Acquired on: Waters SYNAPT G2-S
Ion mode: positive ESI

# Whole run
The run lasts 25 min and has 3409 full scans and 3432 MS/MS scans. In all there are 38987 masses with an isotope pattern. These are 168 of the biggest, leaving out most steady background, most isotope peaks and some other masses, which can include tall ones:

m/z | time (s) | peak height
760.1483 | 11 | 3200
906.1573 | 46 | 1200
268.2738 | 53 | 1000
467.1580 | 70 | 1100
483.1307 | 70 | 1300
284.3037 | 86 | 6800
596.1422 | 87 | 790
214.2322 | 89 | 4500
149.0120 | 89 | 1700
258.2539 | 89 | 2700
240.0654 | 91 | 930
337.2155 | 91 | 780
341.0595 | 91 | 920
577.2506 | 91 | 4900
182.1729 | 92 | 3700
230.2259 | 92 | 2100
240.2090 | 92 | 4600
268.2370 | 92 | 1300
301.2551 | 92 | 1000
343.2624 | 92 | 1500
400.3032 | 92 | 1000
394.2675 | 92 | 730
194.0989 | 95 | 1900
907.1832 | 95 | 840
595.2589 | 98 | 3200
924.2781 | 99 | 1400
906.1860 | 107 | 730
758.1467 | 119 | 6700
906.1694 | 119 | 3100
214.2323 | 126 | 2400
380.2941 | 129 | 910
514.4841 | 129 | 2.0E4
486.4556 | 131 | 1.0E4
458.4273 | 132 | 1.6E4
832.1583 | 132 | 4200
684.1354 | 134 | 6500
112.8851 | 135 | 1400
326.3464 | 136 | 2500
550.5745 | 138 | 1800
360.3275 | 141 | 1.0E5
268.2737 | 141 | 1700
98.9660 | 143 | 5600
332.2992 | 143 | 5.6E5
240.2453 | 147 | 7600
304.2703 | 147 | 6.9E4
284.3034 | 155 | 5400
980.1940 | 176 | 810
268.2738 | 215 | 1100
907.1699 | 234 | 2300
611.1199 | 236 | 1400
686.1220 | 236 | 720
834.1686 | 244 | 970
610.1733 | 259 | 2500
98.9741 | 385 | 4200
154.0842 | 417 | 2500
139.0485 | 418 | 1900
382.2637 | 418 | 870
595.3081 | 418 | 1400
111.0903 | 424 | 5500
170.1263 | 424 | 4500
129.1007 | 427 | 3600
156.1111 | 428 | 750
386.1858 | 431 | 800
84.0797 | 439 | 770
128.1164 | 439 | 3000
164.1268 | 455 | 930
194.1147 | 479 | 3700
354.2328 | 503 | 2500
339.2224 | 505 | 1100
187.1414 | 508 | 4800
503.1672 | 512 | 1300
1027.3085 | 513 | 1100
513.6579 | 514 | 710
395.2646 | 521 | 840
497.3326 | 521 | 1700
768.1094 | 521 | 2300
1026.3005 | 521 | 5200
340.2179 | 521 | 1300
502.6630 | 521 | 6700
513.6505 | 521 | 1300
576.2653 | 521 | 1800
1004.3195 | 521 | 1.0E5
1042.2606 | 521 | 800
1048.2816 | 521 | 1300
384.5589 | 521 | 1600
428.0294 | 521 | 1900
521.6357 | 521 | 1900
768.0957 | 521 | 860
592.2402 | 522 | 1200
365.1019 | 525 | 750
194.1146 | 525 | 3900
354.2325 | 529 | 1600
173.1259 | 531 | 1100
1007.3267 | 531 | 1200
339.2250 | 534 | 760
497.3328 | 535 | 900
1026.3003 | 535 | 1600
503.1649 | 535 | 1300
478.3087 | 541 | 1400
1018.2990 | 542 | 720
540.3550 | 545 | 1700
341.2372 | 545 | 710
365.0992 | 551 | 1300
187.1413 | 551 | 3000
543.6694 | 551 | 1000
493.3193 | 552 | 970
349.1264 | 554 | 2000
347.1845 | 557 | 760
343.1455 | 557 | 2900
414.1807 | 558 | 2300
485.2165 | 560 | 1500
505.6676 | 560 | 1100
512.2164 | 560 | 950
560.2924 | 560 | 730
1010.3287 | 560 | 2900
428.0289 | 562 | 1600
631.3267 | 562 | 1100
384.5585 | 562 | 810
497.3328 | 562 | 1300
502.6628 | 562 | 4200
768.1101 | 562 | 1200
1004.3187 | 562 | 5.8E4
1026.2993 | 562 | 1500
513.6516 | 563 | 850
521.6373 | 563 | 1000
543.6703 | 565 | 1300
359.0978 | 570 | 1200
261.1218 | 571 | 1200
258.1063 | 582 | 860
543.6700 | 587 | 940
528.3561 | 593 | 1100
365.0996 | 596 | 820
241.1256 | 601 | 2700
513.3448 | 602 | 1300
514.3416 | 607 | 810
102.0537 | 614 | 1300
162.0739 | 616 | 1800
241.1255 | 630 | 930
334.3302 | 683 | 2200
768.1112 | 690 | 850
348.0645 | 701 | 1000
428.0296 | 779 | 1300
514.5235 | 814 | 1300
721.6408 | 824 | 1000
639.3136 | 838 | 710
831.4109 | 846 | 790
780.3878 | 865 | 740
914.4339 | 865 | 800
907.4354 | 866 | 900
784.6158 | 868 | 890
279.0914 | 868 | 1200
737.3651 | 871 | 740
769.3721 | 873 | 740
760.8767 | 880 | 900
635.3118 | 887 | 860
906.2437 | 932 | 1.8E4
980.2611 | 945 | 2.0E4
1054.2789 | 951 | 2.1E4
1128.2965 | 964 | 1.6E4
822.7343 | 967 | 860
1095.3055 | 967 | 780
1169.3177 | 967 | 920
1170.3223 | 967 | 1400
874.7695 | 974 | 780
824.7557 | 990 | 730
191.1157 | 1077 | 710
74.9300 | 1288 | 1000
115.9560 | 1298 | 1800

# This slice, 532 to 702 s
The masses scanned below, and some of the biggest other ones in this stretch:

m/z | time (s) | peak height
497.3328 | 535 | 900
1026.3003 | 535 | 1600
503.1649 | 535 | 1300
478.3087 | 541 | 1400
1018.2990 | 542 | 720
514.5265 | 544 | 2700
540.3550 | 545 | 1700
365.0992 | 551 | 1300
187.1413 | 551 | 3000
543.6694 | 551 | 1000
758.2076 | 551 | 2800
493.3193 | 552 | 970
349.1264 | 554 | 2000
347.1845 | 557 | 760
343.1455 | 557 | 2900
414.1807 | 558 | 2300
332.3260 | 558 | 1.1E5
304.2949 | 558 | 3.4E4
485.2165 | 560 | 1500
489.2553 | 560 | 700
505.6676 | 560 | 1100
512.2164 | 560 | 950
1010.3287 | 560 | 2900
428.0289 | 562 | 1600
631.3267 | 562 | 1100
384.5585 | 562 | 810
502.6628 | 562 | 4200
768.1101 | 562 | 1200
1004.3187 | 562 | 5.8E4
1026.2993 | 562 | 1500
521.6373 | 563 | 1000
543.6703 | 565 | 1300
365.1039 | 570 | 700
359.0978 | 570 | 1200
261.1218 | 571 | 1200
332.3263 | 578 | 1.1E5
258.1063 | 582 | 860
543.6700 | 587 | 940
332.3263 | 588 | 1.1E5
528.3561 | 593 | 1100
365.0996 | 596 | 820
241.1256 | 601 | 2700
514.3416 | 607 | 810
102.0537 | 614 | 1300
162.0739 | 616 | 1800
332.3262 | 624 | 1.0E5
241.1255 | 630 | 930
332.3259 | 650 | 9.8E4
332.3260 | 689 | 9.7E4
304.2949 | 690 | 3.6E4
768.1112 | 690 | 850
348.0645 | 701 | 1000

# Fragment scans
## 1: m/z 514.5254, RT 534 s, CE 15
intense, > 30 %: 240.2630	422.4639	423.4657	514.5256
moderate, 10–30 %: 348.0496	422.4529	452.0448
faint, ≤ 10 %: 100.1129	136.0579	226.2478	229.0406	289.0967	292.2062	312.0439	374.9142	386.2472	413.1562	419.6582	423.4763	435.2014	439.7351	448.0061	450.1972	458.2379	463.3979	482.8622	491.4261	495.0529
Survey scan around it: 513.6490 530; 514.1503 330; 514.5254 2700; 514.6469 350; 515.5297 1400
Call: Mass differences fit C3H9NO2 to 423.4657.

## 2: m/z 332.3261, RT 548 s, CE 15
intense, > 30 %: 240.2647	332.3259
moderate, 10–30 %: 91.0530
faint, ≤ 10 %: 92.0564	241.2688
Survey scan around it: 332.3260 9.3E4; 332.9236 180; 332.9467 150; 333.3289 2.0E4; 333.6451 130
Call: [M]+ of C23H42N: Benzyl-dimethyl-tetradecylammonium, CCCCCCCCCCCCCC[N+](C)(C)Cc1ccccc1, or an isomer much like it. Estimated probability 0.97. Likely class: Benzene and substituted derivatives.
Assigned peaks: m/z 332.3259 precursor; m/z 240.2647 C16H34N+ loss of C7H8; m/z 91.0530 C7H7+

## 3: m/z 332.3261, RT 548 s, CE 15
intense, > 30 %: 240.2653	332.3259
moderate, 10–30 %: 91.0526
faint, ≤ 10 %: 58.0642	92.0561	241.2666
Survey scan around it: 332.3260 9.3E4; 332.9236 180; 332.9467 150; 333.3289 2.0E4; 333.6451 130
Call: [M]+ of C23H42N: Benzyl-dimethyl-tetradecylammonium, CCCCCCCCCCCCCC[N+](C)(C)Cc1ccccc1, or an isomer much like it. Estimated probability 0.97. Likely class: Benzene and substituted derivatives.
Assigned peaks: m/z 332.3259 precursor; m/z 240.2653 C16H34N+ loss of C7H8; m/z 91.0526 C7H7+

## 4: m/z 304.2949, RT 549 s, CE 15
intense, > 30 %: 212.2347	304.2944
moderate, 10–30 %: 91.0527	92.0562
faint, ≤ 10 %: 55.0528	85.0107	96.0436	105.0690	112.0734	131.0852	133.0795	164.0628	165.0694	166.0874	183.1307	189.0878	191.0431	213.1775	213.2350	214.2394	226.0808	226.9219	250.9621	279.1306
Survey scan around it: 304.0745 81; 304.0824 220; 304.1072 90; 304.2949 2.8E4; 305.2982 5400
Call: Tentative formulas, best first: C16H38N3O2+, score 0.27.

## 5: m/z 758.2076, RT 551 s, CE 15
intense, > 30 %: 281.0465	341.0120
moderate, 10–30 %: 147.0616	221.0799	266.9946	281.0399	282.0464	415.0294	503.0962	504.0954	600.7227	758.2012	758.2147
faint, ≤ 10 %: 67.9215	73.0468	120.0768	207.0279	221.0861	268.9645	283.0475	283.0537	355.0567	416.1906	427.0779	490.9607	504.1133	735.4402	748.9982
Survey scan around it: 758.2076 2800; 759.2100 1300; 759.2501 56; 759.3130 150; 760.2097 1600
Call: Tentative formulas, best first: C39H36NO15+, score 0.17; C32H40NO20+, score 0.10.

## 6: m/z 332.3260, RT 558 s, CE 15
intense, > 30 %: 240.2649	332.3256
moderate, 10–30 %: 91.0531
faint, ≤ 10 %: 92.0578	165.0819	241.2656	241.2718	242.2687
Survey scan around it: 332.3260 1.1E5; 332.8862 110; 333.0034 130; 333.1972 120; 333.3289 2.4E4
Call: [M]+ of C23H42N: Benzyl-dimethyl-tetradecylammonium, CCCCCCCCCCCCCC[N+](C)(C)Cc1ccccc1, or an isomer much like it. Estimated probability 0.96. Likely class: Benzene and substituted derivatives.
Assigned peaks: m/z 240.2649 C16H34N+ loss of C7H8; m/z 91.0531 C7H7+

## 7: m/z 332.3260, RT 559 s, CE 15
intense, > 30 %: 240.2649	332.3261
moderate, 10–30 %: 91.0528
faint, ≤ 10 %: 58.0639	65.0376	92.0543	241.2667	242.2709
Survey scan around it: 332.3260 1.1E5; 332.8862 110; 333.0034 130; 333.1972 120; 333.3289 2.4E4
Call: [M]+ of C23H42N: Benzyl-dimethyl-tetradecylammonium, CCCCCCCCCCCCCC[N+](C)(C)Cc1ccccc1, or an isomer much like it. Estimated probability 0.97. Likely class: Benzene and substituted derivatives.
Assigned peaks: m/z 332.3261 precursor; m/z 240.2649 C16H34N+ loss of C7H8; m/z 91.0528 C7H7+

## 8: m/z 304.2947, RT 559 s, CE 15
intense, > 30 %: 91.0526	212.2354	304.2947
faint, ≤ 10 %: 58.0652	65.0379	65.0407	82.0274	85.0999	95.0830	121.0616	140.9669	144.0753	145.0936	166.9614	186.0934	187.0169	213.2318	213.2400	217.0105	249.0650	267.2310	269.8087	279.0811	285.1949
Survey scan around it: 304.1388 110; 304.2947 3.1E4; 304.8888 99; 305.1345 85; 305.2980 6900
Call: Tentative formulas, best first: C16H38N3O2+, score 0.24.

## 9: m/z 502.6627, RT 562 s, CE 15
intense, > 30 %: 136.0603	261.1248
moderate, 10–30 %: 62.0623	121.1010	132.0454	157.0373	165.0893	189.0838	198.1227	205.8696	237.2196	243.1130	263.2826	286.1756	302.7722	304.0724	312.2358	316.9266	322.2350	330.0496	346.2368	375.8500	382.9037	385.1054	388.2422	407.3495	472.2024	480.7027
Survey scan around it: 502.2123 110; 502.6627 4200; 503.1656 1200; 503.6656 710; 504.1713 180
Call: Likely multiply charged ion. This ion alone may not settle the call. Estimated probability 0.90.

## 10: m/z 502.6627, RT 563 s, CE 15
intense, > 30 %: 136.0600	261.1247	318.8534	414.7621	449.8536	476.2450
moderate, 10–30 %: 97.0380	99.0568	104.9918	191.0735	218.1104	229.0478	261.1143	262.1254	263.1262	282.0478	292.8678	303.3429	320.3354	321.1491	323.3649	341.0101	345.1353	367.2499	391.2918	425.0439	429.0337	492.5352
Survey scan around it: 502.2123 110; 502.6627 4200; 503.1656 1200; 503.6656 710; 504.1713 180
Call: Likely multiply charged ion. This ion alone may not settle the call. Estimated probability 0.90.

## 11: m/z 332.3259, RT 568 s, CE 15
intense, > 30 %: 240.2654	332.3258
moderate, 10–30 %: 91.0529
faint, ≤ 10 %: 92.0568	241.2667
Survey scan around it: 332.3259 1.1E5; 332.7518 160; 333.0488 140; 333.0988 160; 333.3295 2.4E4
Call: [M]+ of C23H42N: Benzyl-dimethyl-tetradecylammonium, CCCCCCCCCCCCCC[N+](C)(C)Cc1ccccc1, or an isomer much like it. Estimated probability 0.97. Likely class: Benzene and substituted derivatives.
Assigned peaks: m/z 332.3258 precursor; m/z 240.2654 C16H34N+ loss of C7H8; m/z 91.0529 C7H7+

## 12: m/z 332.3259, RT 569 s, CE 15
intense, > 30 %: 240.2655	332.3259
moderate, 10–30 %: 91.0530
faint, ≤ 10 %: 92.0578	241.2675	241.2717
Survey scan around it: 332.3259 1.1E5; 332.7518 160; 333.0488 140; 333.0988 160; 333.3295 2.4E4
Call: [M]+ of C23H42N: Benzyl-dimethyl-tetradecylammonium, CCCCCCCCCCCCCC[N+](C)(C)Cc1ccccc1, or an isomer much like it. Estimated probability 0.97. Likely class: Benzene and substituted derivatives.
Assigned peaks: m/z 332.3259 precursor; m/z 240.2655 C16H34N+ loss of C7H8; m/z 91.0530 C7H7+

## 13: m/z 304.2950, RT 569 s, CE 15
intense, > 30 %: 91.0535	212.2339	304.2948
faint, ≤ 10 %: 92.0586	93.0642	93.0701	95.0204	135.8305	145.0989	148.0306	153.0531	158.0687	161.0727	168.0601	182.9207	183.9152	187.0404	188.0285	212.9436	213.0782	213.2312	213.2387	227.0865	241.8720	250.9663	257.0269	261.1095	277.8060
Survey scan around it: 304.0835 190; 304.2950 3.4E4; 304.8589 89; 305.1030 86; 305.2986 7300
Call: Tentative formulas, best first: C16H38N3O2+, score 0.23.

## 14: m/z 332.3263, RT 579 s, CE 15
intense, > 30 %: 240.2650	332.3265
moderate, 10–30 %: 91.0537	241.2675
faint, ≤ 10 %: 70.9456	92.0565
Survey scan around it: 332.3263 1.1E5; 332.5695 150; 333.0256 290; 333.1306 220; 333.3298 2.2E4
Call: [M]+ of C23H42N: Benzyl-dimethyl-tetradecylammonium, CCCCCCCCCCCCCC[N+](C)(C)Cc1ccccc1, or an isomer much like it. Estimated probability 0.97. Likely class: Benzene and substituted derivatives.
Assigned peaks: m/z 332.3265 precursor; m/z 240.2650 C16H34N+ loss of C7H8; m/z 91.0537 C7H7+

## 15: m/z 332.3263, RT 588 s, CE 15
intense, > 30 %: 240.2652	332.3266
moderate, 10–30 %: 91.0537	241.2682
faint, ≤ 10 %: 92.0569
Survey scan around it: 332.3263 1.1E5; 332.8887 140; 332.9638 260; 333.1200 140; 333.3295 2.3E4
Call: [M]+ of C23H42N: Benzyl-dimethyl-tetradecylammonium, CCCCCCCCCCCCCC[N+](C)(C)Cc1ccccc1, or an isomer much like it. Estimated probability 0.97. Likely class: Benzene and substituted derivatives.
Assigned peaks: m/z 332.3266 precursor; m/z 240.2652 C16H34N+ loss of C7H8; m/z 91.0537 C7H7+

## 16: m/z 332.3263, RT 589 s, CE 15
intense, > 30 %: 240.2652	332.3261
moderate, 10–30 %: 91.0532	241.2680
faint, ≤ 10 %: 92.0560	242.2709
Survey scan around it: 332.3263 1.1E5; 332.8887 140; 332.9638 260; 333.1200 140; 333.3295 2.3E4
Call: [M]+ of C23H42N: Benzyl-dimethyl-tetradecylammonium, CCCCCCCCCCCCCC[N+](C)(C)Cc1ccccc1, or an isomer much like it. Estimated probability 0.97. Likely class: Benzene and substituted derivatives.
Assigned peaks: m/z 332.3261 precursor; m/z 240.2652 C16H34N+ loss of C7H8; m/z 91.0532 C7H7+

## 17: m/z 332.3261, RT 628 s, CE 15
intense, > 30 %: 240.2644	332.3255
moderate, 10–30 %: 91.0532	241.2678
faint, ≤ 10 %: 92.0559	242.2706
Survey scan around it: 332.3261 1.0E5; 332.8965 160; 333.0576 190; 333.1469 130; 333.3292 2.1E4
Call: Composition C23H42N+; not identified further. A better scan would help confirm this.

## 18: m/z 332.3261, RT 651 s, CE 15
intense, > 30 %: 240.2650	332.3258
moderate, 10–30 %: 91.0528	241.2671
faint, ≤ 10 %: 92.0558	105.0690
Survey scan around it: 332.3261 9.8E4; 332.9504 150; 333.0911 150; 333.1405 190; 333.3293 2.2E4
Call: [M]+ of C23H42N: Benzyl-dimethyl-tetradecylammonium, CCCCCCCCCCCCCC[N+](C)(C)Cc1ccccc1, or an isomer much like it. Estimated probability 0.97. Likely class: Benzene and substituted derivatives.
Assigned peaks: m/z 332.3258 precursor; m/z 240.2650 C16H34N+ loss of C7H8; m/z 91.0528 C7H7+

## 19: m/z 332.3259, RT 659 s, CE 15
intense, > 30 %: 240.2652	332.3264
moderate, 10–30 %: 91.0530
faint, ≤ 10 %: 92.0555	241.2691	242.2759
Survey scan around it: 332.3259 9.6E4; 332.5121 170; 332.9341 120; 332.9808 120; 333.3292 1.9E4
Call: [M]+ of C23H42N: Benzyl-dimethyl-tetradecylammonium, CCCCCCCCCCCCCC[N+](C)(C)Cc1ccccc1, or an isomer much like it. Estimated probability 0.97. Likely class: Benzene and substituted derivatives.
Assigned peaks: m/z 332.3264 precursor; m/z 240.2652 C16H34N+ loss of C7H8; m/z 91.0530 C7H7+

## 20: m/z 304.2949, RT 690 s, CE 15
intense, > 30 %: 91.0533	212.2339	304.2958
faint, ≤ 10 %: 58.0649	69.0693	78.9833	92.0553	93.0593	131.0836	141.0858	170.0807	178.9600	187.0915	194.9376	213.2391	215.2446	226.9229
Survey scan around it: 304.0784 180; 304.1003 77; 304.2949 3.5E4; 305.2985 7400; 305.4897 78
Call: [M]+ of C21H38N: Benzododecinium, CCCCCCCCCCCC[N+](C)(C)Cc1ccccc1, or an isomer much like it. Estimated probability 0.93. Likely class: Benzene and substituted derivatives.
Candidates for C21H38N [M]+, with the chance of each: Benzododecinium, CCCCCCCCCCCC[N+](C)(C)Cc1ccccc1 (47%); something else (53%)
Assigned peaks: m/z 304.2958 precursor; m/z 212.2339 C14H30N+ loss of C7H8; m/z 91.0533 C7H7+; m/z 58.0649 C3H8N+

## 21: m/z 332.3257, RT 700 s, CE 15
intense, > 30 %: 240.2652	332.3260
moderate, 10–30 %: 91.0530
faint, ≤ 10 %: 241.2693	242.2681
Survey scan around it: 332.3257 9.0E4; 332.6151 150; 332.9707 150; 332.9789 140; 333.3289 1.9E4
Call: [M]+ of C23H42N: Benzyl-dimethyl-tetradecylammonium, CCCCCCCCCCCCCC[N+](C)(C)Cc1ccccc1, or an isomer much like it. Estimated probability 0.97. Likely class: Benzene and substituted derivatives.
Assigned peaks: m/z 332.3260 precursor; m/z 240.2652 C16H34N+ loss of C7H8; m/z 91.0530 C7H7+

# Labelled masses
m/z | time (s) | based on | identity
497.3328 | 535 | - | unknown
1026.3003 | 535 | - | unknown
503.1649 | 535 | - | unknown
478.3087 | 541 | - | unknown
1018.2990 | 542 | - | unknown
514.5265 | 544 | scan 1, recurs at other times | unknown (perhaps background, or a peak's tail)
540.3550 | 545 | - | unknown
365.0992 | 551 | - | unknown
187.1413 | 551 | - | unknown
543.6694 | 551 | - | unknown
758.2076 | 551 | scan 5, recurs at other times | unknown (perhaps background, or a peak's tail)
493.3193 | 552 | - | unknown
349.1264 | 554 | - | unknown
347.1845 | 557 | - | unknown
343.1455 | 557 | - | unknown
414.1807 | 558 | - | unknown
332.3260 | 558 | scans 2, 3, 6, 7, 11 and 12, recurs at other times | Benzyl-dimethyl-tetradecylammonium or an isomer, C23H42N [M]+, usually a lab contaminant (perhaps background, or a peak's tail)
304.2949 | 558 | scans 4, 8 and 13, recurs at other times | unknown (perhaps background, or a peak's tail)
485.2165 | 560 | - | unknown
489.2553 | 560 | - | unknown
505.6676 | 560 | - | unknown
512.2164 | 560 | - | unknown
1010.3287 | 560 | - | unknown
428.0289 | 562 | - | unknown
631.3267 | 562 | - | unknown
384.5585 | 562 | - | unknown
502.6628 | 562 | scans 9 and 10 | probably a multiply charged ion
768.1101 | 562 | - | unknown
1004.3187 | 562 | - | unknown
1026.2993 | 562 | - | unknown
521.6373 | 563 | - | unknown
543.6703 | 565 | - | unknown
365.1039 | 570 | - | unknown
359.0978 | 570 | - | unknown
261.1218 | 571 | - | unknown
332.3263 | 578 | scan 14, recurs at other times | Benzyl-dimethyl-tetradecylammonium or an isomer, C23H42N [M]+, usually a lab contaminant (perhaps background, or a peak's tail)
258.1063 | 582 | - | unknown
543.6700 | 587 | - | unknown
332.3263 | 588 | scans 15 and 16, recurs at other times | Benzyl-dimethyl-tetradecylammonium or an isomer, C23H42N [M]+, usually a lab contaminant (perhaps background, or a peak's tail)
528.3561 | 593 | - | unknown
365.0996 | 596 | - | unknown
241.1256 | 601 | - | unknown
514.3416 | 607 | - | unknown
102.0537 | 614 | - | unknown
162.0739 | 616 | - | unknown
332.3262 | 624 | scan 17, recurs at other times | probably C23H42N+ (perhaps background, or a peak's tail)
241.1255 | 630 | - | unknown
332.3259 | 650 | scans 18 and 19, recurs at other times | Benzyl-dimethyl-tetradecylammonium or an isomer, C23H42N [M]+, usually a lab contaminant (perhaps background, or a peak's tail)
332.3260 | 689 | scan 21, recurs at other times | Benzyl-dimethyl-tetradecylammonium or an isomer, C23H42N [M]+, usually a lab contaminant (perhaps background, or a peak's tail)
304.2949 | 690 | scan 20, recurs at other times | Benzododecinium or an isomer, C21H38N [M]+, usually a lab contaminant (perhaps background, or a peak's tail)
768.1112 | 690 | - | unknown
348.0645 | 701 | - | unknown